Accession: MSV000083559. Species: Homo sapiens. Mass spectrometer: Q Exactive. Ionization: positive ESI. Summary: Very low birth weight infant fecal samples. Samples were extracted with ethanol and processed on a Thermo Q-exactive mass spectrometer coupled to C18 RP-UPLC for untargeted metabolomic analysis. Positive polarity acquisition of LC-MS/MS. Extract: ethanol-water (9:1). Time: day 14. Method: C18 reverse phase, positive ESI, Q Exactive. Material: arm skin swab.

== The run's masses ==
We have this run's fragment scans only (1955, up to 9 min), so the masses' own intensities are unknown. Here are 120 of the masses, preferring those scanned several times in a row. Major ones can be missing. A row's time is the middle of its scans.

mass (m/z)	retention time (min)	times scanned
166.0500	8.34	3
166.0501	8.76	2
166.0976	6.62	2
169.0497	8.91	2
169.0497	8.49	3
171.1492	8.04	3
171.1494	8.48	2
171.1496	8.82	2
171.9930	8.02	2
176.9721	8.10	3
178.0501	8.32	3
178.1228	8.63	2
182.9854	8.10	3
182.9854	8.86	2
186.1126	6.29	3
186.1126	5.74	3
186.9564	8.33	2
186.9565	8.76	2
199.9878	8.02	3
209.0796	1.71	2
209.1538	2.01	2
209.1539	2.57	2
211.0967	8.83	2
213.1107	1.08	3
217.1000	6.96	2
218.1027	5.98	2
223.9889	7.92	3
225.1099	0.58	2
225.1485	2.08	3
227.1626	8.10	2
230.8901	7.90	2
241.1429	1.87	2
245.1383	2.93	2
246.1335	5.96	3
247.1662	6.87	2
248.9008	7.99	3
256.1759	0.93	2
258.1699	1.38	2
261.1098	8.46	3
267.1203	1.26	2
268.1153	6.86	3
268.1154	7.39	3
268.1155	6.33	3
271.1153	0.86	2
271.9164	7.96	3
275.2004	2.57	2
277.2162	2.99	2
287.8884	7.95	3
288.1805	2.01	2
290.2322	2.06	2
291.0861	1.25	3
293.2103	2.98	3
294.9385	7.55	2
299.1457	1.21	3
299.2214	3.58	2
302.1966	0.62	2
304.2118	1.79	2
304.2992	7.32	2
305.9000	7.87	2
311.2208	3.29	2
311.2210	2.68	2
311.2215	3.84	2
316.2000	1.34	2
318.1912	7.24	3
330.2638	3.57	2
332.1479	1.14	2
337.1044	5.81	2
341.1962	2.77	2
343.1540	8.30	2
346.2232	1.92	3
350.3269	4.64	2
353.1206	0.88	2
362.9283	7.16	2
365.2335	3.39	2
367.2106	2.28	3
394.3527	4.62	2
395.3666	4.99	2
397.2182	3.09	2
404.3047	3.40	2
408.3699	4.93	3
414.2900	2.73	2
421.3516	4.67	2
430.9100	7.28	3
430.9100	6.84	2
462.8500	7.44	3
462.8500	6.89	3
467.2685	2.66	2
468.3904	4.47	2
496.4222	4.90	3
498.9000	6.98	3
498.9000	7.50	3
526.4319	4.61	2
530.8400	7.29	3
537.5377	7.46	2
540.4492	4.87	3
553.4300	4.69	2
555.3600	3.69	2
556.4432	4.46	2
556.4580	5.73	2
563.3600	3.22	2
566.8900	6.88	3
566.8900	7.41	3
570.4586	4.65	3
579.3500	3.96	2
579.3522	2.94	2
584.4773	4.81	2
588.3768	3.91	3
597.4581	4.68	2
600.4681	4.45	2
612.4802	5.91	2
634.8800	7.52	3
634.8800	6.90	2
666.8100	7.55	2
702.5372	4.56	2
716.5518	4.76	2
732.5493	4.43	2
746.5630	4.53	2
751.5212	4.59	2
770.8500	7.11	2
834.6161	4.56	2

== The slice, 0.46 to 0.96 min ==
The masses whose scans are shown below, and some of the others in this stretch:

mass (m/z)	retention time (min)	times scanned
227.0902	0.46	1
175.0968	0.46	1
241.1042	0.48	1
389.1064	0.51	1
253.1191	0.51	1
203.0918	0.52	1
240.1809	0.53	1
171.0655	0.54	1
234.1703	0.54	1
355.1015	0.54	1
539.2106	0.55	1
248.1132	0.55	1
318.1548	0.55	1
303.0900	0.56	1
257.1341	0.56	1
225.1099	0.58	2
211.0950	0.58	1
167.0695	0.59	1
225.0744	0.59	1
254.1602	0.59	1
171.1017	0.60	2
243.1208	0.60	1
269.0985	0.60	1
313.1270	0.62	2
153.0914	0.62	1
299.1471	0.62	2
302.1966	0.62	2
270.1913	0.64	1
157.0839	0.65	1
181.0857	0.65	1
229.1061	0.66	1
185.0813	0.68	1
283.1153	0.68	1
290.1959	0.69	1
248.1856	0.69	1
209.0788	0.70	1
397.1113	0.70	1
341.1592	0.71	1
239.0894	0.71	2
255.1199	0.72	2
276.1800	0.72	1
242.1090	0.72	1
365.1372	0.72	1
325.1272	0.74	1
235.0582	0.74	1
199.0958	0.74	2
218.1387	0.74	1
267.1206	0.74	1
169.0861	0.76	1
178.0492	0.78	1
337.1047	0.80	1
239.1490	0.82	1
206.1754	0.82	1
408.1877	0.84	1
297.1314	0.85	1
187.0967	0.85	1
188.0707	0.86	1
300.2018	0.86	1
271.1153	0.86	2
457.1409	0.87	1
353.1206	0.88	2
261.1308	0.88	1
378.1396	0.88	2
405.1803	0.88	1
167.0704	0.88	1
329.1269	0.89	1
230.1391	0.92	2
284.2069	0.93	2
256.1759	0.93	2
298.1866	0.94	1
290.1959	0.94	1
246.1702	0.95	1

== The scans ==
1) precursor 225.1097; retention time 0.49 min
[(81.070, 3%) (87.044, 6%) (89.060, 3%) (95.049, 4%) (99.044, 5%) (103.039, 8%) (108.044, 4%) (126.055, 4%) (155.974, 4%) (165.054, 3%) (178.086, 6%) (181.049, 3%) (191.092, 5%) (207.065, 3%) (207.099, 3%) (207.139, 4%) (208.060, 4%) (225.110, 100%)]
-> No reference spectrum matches. No formula scored well. Losses from the precursor: H2O to 207.099. Fragments with one fitting formula: 103.039 C4H7O3+, 89.060 C4H9O2+, 87.044 C4H7O2+, 81.070 C6H9+. Possible markers: 89.060 (polyethylene glycol unit).

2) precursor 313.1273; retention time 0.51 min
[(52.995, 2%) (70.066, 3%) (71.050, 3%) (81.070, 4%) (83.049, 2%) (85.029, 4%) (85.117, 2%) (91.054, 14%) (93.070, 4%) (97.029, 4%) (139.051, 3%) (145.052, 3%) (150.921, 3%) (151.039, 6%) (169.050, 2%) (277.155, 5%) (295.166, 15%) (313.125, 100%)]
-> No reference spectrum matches. No formula scored well. Fragments with one fitting formula: 93.070 C7H9+, 91.054 C7H7+, 85.029 C4H5O2+, 81.070 C6H9+, 70.066 C4H8N+. Possible markers: 91.054 (benzyl or tropylium), 70.066 (proline immonium).

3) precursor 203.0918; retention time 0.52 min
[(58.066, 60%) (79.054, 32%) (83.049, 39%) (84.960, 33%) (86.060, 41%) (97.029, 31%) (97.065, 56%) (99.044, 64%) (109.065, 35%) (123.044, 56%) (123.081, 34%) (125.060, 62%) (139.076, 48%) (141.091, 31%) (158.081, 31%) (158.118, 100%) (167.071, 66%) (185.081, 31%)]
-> Ion formula C9H15O5+; adduct and structure open. A better scan would help confirm this. Confidence 0.93.
Fragment ions:
- 185.081 = C9H13O4+
- 167.071 = C9H11O3+
- 141.091 = C8H13O2+
- 139.076 = C8H11O2+
- 125.060 = C7H9O2+
- 123.044 = C7H7O2+
- 109.065 = C7H9O+
- 99.044 = C5H7O2+
- 97.065 = C6H9O+
- 97.029 = C5H5O2+
- 83.049 = C5H7O+
- 79.054 = C6H7+

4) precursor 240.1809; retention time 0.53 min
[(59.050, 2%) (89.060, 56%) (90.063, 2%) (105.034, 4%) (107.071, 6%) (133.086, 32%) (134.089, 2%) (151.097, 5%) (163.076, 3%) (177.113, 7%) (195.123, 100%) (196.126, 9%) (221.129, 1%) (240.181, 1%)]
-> Likely 3,6,9,12-Tetraoxatetradecan-1-ol, CCOCCOCCOCCOCCO (C10H22O5, [M+NH4]+). Confidence 0.73. Class: Organooxygen compounds.
Fragment ions:
- 240.181 = C10H26NO5+ precursor
- 195.123 = C8H19O5+
- 177.113 = C8H17O4+
- 151.097 = C6H15O4+
- 107.071 = C4H11O3+
- 89.060 = C4H9O2+
Possible structures for C10H22O5 [M+NH4]+ (probability):
- 3,6,9,12-Tetraoxatetradecan-1-ol, CCOCCOCCOCCOCCO 0.73
- something else 0.27

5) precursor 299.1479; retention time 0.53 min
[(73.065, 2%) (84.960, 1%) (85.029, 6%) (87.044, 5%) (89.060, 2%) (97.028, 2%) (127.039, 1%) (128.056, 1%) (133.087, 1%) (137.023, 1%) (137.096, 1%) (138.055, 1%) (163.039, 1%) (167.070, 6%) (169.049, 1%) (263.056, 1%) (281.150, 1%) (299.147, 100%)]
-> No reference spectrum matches. No formula scored well. Losses from the precursor: C6H10O5 to 137.096. Fragments with one fitting formula: 89.060 C4H9O2+, 87.044 C4H7O2+, 85.029 C4H5O2+. Possible markers: 89.060 (polyethylene glycol unit).

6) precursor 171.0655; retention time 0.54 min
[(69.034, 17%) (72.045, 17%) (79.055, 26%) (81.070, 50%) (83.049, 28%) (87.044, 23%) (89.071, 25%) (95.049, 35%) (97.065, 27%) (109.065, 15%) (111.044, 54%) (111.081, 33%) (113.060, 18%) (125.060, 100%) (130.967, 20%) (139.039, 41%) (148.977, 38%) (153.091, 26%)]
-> C8H11O4+; most likely C8H10O4 as [M+H]+. No structure assigned. Confidence 0.81.
Fragment ions:
- 139.039 = C7H7O3+
- 125.060 = C7H9O2+
- 113.060 = C6H9O2+
- 111.044 = C6H7O2+
- 109.065 = C7H9O+
- 97.065 = C6H9O+
- 95.049 = C6H7O+
- 87.044 = C4H7O2+
- 83.049 = C5H7O+
- 81.070 = C6H9+
- 79.055 = C6H7+
- 69.034 = C4H5O+

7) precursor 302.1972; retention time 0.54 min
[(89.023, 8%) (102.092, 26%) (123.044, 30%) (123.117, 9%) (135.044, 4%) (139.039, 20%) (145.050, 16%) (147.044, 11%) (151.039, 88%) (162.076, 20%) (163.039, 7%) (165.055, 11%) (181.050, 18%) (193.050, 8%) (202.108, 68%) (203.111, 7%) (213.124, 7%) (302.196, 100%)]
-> Best ion formula, uncertain: C15H28NO5+. Confidence 0.56.
Fragment ions:
- 302.196 = C15H28NO5+ precursor
- 202.108 = C9H16NO4+
- 165.055 = C9H9O3+
- 163.039 = C9H7O3+
- 162.076 = C6H12NO4+
- 151.039 = C8H7O3+
- 147.044 = C9H7O2+
- 145.050 = C6H9O4+
- 139.039 = C7H7O3+
- 135.044 = C8H7O2+
- 123.117 = C9H15+
- 123.044 = C7H7O2+
- 102.092 = C5H12NO+
- 89.023 = C3H5O3+
Possible structures for C15H27NO5 [M+H]+ (probability):
- CC1(C)CC(O)CC(C)(C)N1CCOC(=O)CCC(=O)O 0.22
- CC1(C)CC(O)CC(C)(C)N1CCOC(=O)CCOC=O 0.08
- something else 0.70

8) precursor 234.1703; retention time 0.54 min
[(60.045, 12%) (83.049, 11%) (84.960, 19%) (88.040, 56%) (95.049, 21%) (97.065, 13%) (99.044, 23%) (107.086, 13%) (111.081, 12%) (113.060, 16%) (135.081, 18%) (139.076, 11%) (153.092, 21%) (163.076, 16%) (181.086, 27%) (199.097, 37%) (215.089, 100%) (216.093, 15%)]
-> Best ion formula, uncertain: C11H24NO4+.

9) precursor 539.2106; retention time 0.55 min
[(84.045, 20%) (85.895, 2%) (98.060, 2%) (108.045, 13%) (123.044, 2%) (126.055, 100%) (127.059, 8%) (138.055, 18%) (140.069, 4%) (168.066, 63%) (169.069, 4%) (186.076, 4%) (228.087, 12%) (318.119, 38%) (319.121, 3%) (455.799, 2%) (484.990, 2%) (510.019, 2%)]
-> C21H35N2O14+; most likely C21H34N2O14 as [M+H]+. No structure assigned. Confidence 0.99.
Fragment ions:
- 318.119 = C13H20NO8+
- 228.087 = C10H14NO5+
- 168.066 = C8H10NO3+
- 138.055 = C7H8NO2+
- 126.055 = C6H8NO2+
- 108.045 = C6H6NO+
- 84.045 = C4H6NO+
Possible structures for C21H34N2O14 [M+H]+ (probability):
- (DAG)(NAM)-None, CC(=O)NC1C(OC2C(CO)OC(O)C(NC(C)=O)C2OC(C)C(=O)O)OC(COC(C)=O)C(O)C1O 0.12
- CC(=O)NC1C(O)OC(CO)C(OC2OC(COC(C)=O)C(O)C(OC(C)C(=O)O)C2NC(C)=O)C1O (in silico) 0.08
- (NAG)(DAM)-None, CC(=O)NC1C(OC2C(COC(C)=O)OC(O)C(NC(C)=O)C2OC(C)C(=O)O)OC(CO)C(O)C1O 0.05
- something else 0.75

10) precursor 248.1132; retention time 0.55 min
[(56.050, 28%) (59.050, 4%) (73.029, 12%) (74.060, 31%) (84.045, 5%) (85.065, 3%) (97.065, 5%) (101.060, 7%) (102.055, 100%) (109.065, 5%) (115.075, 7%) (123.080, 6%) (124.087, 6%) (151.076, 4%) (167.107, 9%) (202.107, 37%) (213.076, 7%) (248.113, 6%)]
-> Best ion formula, uncertain: C10H18NO6+. Confidence 0.69.
Fragment ions:
- 248.113 = C10H18NO6+ precursor
- 213.076 = C10H13O5+
- 202.107 = C9H16NO4+
- 151.076 = C9H11O2+
- 115.075 = C6H11O2+
- 109.065 = C7H9O+
- 102.055 = C4H8NO2+
- 101.060 = C5H9O2+
- 97.065 = C6H9O+
- 84.045 = C4H6NO+
- 74.060 = C3H8NO+
- 73.029 = C3H5O2+
- 59.050 = C3H7O+
- 56.050 = C3H6N+

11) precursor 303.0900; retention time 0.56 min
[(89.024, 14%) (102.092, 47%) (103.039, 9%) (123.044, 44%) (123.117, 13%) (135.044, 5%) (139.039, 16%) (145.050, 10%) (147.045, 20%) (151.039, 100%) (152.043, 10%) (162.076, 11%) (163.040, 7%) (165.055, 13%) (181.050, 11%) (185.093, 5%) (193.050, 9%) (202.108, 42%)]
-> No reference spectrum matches. No formula scored well. Fragments with one fitting formula: 123.117 C9H15+, 103.039 C4H7O3+, 89.024 C3H5O3+.

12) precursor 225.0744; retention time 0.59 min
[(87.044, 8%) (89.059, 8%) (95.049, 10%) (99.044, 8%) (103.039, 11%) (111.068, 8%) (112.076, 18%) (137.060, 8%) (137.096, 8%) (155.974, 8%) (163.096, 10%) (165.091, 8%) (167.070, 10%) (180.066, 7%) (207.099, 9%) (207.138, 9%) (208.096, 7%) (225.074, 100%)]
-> C9H14NaO5+; most likely C9H14O5 as [M+Na]+. No structure assigned. A better scan would help confirm this. Confidence 0.73.
Fragment ions:
- 225.074 = C9H14NaO5+ precursor
- 167.070 = C9H11O3+
- 137.060 = C8H9O2+
- 103.039 = C4H7O3+
- 99.044 = C5H7O2+
- 95.049 = C6H7O+
- 89.059 = C4H9O2+
- 87.044 = C4H7O2+

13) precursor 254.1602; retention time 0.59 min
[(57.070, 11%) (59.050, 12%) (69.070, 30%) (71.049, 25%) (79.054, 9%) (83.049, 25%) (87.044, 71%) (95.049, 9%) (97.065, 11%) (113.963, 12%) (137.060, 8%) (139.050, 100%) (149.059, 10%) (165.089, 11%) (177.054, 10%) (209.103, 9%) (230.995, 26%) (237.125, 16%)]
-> C10H24NO6+; most likely C10H20O6 as [M+NH4]+. No structure assigned. A better scan would help confirm this. Confidence 0.79.
Fragment ions:
- 209.103 = C8H17O6+
- 137.060 = C8H9O2+
- 97.065 = C6H9O+
- 95.049 = C6H7O+
- 87.044 = C4H7O2+
- 83.049 = C5H7O+
- 79.054 = C6H7+
- 71.049 = C4H7O+
- 69.070 = C5H9+
- 59.050 = C3H7O+
- 57.070 = C4H9+

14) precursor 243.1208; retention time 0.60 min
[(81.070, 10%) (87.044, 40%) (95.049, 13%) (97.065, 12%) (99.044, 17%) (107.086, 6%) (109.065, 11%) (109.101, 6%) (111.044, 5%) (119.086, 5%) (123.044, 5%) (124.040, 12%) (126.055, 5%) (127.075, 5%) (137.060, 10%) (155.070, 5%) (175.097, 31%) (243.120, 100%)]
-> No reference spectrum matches. No formula scored well. Fragments with one fitting formula: 119.086 C9H11+, 107.086 C8H11+, 87.044 C4H7O2+, 81.070 C6H9+.

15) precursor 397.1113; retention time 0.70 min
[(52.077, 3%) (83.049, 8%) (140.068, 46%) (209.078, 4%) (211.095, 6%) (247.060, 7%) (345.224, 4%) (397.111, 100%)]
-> Best ion formula, uncertain: C16H22NaO10+. A better scan would help confirm this.

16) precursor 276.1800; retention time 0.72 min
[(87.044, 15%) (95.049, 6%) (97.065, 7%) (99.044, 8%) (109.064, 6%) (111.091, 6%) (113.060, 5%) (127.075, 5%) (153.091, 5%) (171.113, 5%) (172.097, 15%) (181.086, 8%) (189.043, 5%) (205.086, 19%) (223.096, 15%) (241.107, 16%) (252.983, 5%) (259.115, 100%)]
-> Best ion formula, uncertain: C13H26NO5+. This ion alone may not settle the call. Much of the strong signal is not assigned to this ion.

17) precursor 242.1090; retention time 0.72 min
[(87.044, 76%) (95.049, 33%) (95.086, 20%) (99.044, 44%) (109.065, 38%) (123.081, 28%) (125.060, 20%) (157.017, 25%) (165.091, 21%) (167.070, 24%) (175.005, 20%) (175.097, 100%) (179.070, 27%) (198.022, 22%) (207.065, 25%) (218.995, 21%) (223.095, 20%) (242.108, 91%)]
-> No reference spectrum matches. No formula scored well.

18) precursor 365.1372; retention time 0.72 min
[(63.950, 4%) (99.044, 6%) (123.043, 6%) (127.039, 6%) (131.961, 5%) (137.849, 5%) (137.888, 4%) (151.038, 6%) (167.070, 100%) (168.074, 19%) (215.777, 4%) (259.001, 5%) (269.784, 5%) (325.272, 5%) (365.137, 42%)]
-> Best ion formula, uncertain: C20H22NaO5+. This ion alone may not settle the call. Confidence 0.78.
Fragment ions:
- 365.137 = C20H22NaO5+ precursor
- 167.070 = C9H11O3+
- 151.038 = C8H7O3+
- 127.039 = C6H7O3+
- 123.043 = C7H7O2+
- 99.044 = C5H7O2+

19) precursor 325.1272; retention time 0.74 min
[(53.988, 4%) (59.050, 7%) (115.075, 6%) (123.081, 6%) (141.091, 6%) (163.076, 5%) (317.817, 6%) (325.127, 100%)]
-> Best ion formula, uncertain: C14H22NaO7+. A better scan would help confirm this. Confidence 0.72.
Fragment ions:
- 325.127 = C14H22NaO7+ precursor
- 163.076 = C10H11O2+
- 141.091 = C8H13O2+
- 115.075 = C6H11O2+
- 59.050 = C3H7O+

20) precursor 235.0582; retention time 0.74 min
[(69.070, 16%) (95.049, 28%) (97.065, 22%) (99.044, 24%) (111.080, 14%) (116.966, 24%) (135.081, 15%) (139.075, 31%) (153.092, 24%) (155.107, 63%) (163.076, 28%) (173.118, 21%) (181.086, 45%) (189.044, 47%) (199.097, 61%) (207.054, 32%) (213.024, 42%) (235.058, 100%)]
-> Best ion formula, uncertain: C10H12NaO5+. This ion alone may not settle the call. Much of the strong signal is not assigned to this ion.

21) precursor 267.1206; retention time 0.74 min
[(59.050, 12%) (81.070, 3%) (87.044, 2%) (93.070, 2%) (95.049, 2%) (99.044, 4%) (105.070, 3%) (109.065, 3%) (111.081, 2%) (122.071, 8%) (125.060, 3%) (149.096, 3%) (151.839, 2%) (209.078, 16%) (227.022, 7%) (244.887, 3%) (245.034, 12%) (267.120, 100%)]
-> C12H20NaO5+; most likely C12H20O5 as [M+Na]+. No structure assigned. A better scan would help confirm this. Confidence 0.73.
Fragment ions:
- 267.120 = C12H20NaO5+ precursor
- 209.078 = C9H14NaO4+
- 149.096 = C10H13O+
- 125.060 = C7H9O2+
- 111.081 = C7H11O+
- 109.065 = C7H9O+
- 105.070 = C8H9+
- 99.044 = C5H7O2+
- 95.049 = C6H7O+
- 93.070 = C7H9+
- 87.044 = C4H7O2+
- 81.070 = C6H9+
- 59.050 = C3H7O+

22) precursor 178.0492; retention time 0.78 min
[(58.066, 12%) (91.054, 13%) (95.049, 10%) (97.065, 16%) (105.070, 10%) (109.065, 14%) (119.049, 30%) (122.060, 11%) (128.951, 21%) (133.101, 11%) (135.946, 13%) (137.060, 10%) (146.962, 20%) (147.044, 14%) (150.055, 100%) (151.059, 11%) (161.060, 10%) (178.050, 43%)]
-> Best ion formula, uncertain: C9H8NO3+. Confidence 0.62.
Fragment ions:
- 178.050 = C9H8NO3+ precursor
- 150.055 = C8H8NO2+
- 122.060 = C7H8NO+
- 119.049 = C8H7O+
- 95.049 = C6H7O+
- 91.054 = C7H7+

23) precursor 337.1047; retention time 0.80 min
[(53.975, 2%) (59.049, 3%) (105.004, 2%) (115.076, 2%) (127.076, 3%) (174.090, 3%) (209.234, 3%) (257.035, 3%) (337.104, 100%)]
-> Best ion formula, uncertain: C18H18NaO5+. A better scan would help confirm this. Confidence 0.70.
Fragment ions:
- 337.104 = C18H18NaO5+ precursor
- 127.076 = C7H11O2+
- 115.076 = C6H11O2+
- 59.049 = C3H7O+

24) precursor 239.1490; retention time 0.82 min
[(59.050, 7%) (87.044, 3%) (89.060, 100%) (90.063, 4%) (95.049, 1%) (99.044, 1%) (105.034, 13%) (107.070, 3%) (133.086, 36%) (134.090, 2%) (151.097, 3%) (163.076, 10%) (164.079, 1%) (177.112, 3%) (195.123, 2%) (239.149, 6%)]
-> [M+H]+ of C10H22O6; probably pentaethylene glycol, OCCOCCOCCOCCOCCO or a near isomer. Confidence 0.73. Class: Organooxygen compounds.
Fragment ions:
- 239.149 = C10H23O6+ precursor
- 133.086 = C6H13O3+
- 105.034 = C7H5O+
- 89.060 = C4H9O2+
- 59.050 = C3H7O+
Possible structures for C10H22O6 [M+H]+ (probability):
- pentaethylene glycol, OCCOCCOCCOCCOCCO 0.45
- something else 0.55

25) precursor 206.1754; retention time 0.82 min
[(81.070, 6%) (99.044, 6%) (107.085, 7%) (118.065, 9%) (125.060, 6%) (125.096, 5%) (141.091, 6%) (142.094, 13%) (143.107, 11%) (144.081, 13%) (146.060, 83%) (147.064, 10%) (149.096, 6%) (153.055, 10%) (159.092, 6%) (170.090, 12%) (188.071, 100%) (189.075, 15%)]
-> Best ion formula, uncertain: C10H24NO3+. A better scan would help confirm this. Much of the strong signal is not assigned to this ion.

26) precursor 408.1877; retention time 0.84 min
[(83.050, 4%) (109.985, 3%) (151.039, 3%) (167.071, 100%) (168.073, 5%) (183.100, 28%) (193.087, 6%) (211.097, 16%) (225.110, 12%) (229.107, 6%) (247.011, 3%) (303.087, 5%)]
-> [M+NH4]+ of C17H26O10; a weak lead is COc1cc(CC(O)CO)cc(OC)c1OC1OC(CO)C(O)C(O)C1O or something close to it. Confidence 0.50.
Fragment ions:
- 229.107 = C11H17O5+
- 211.097 = C11H15O4+
- 193.087 = C11H13O3+
- 167.071 = C9H11O3+

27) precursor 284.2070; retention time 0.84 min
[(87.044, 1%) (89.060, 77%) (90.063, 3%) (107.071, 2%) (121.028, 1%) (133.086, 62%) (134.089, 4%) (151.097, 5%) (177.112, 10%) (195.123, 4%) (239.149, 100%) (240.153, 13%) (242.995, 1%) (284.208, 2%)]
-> Tentatively 3,6,9,12,15-Pentaoxaheptadecan-1-ol, CCOCCOCCOCCOCCOCCO (C12H26O6, [M+NH4]+). Confidence 0.55. Class: Organooxygen compounds.
Fragment ions:
- 284.208 = C12H30NO6+ precursor
- 239.149 = C10H23O6+
- 195.123 = C8H19O5+
- 151.097 = C6H15O4+
- 133.086 = C6H13O3+
- 89.060 = C4H9O2+
Possible structures for C12H26O6 [M+NH4]+ (probability):
- 3,6,9,12,15-Pentaoxaheptadecan-1-ol, CCOCCOCCOCCOCCOCCO 0.55
- something else 0.45

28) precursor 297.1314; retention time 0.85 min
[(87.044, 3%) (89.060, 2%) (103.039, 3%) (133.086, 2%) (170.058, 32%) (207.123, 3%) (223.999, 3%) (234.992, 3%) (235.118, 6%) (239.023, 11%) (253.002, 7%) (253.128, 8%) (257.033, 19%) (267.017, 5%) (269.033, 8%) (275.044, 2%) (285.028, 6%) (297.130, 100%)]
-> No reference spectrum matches. No formula scored well. Fragments with one fitting formula: 103.039 C4H7O3+, 89.060 C4H9O2+, 87.044 C4H7O2+.

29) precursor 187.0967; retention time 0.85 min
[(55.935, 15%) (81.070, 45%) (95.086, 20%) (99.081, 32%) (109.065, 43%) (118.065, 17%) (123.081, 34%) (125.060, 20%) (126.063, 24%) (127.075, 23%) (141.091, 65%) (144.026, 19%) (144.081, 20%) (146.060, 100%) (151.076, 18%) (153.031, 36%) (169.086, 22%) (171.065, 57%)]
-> C9H15O4+; most likely C9H14O4 as [M+H]+. No structure assigned. Confidence 0.96.
Fragment ions:
- 171.065 = C8H11O4+
- 169.086 = C9H13O3+
- 151.076 = C9H11O2+
- 141.091 = C8H13O2+
- 127.075 = C7H11O2+
- 125.060 = C7H9O2+
- 109.065 = C7H9O+
- 99.081 = C6H11O+
- 95.086 = C7H11+
- 81.070 = C6H9+

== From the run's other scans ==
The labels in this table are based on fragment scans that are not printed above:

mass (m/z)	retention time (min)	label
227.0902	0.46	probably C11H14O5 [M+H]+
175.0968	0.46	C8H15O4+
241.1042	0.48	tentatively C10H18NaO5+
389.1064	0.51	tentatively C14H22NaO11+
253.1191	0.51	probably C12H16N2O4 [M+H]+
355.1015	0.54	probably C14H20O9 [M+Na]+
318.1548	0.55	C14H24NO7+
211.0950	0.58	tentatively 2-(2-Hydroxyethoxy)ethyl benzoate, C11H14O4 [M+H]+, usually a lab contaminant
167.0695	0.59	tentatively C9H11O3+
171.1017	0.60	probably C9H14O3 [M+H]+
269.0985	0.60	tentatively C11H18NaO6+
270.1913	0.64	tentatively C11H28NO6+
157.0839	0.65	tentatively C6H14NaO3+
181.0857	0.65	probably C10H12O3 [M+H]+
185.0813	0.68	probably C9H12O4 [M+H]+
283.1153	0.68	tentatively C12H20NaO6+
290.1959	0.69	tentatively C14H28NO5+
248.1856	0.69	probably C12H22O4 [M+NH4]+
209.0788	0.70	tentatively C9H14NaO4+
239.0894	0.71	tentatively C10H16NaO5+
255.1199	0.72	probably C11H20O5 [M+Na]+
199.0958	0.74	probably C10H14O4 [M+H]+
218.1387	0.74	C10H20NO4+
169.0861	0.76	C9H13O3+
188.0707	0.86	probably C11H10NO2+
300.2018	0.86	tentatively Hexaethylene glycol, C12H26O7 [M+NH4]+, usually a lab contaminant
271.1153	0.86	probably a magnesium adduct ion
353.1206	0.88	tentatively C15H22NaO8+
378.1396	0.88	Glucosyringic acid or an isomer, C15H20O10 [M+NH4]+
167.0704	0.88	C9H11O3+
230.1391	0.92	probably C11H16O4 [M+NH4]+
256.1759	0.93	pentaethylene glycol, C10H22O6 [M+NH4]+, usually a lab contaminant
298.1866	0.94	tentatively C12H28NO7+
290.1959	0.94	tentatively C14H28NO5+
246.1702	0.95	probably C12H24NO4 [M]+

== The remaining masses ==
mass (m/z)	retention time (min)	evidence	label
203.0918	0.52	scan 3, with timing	probably [M+H]+ of the molecule that gives 225.0744 (C9H14O5)
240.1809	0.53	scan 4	likely 3,6,9,12-Tetraoxatetradecan-1-ol, C10H22O5 [M+NH4]+, usually a lab contaminant
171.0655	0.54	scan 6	probably C8H10O4 [M+H]+
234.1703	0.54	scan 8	tentatively C11H24NO4+
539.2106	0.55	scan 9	probably C21H34N2O14 [M+H]+
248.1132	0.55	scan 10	tentatively C10H18NO6+
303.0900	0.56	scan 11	not assigned
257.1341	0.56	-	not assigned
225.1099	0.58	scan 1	not assigned
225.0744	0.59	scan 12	probably C9H14O5 [M+Na]+
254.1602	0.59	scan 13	probably C10H20O6 [M+NH4]+
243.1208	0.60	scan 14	not assigned
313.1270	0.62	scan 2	not assigned
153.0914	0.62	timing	probably [M+H-H2O]+ of the molecule that gives 171.1017 (C9H14O3)
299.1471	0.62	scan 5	not assigned
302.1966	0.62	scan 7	tentatively C15H28NO5+
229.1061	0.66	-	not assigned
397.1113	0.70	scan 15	tentatively C16H22NaO10+
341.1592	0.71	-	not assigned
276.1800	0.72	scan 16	tentatively C13H26NO5+ (the spectrum may be mixed)
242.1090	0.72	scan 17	not assigned
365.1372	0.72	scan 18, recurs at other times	tentatively C20H22NaO5+ (perhaps background, or a peak's tail)
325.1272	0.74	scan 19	tentatively C14H22NaO7+
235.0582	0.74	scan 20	tentatively C10H12NaO5+ (the spectrum may be mixed)
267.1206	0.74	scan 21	probably C12H20O5 [M+Na]+
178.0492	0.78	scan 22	tentatively C9H8NO3+
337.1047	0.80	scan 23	tentatively C18H18NaO5+
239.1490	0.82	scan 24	likely pentaethylene glycol or an isomer, C10H22O6 [M+H]+, usually a lab contaminant
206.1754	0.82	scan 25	tentatively C10H24NO3+ (the spectrum may be mixed)
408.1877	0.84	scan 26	tentatively COc1cc(CC(O)CO)cc(OC)c1OC1OC(CO)C(O)C(O)C1O or an isomer, C17H26O10 [M+NH4]+
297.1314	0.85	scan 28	not assigned
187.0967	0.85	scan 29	probably C9H14O4 [M+H]+
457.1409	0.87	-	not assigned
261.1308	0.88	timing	probably [M+Na]+ of the molecule that gives 239.1490 (likely pentaethylene glycol or an isomer), usually a lab contaminant
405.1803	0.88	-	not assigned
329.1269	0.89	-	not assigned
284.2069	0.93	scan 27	tentatively 3,6,9,12,15-Pentaoxaheptadecan-1-ol, C12H26O6 [M+NH4]+, usually a lab contaminant

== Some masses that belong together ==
- At 0.59 min, 2 masses probably come from one molecule, C9H14O5: 225.0744 [M+Na]+ and 203.0918 [M+H]+.
- At 0.60 min, 2 masses probably come from one molecule, C9H14O3: 171.1017 [M+H]+ and 153.0914 [M+H-H2O]+.
- At 0.82 min, 2 masses probably come from one molecule, likely pentaethylene glycol or an isomer (C10H22O6), usually a lab contaminant: 239.1490 [M+H]+ and 261.1308 [M+Na]+.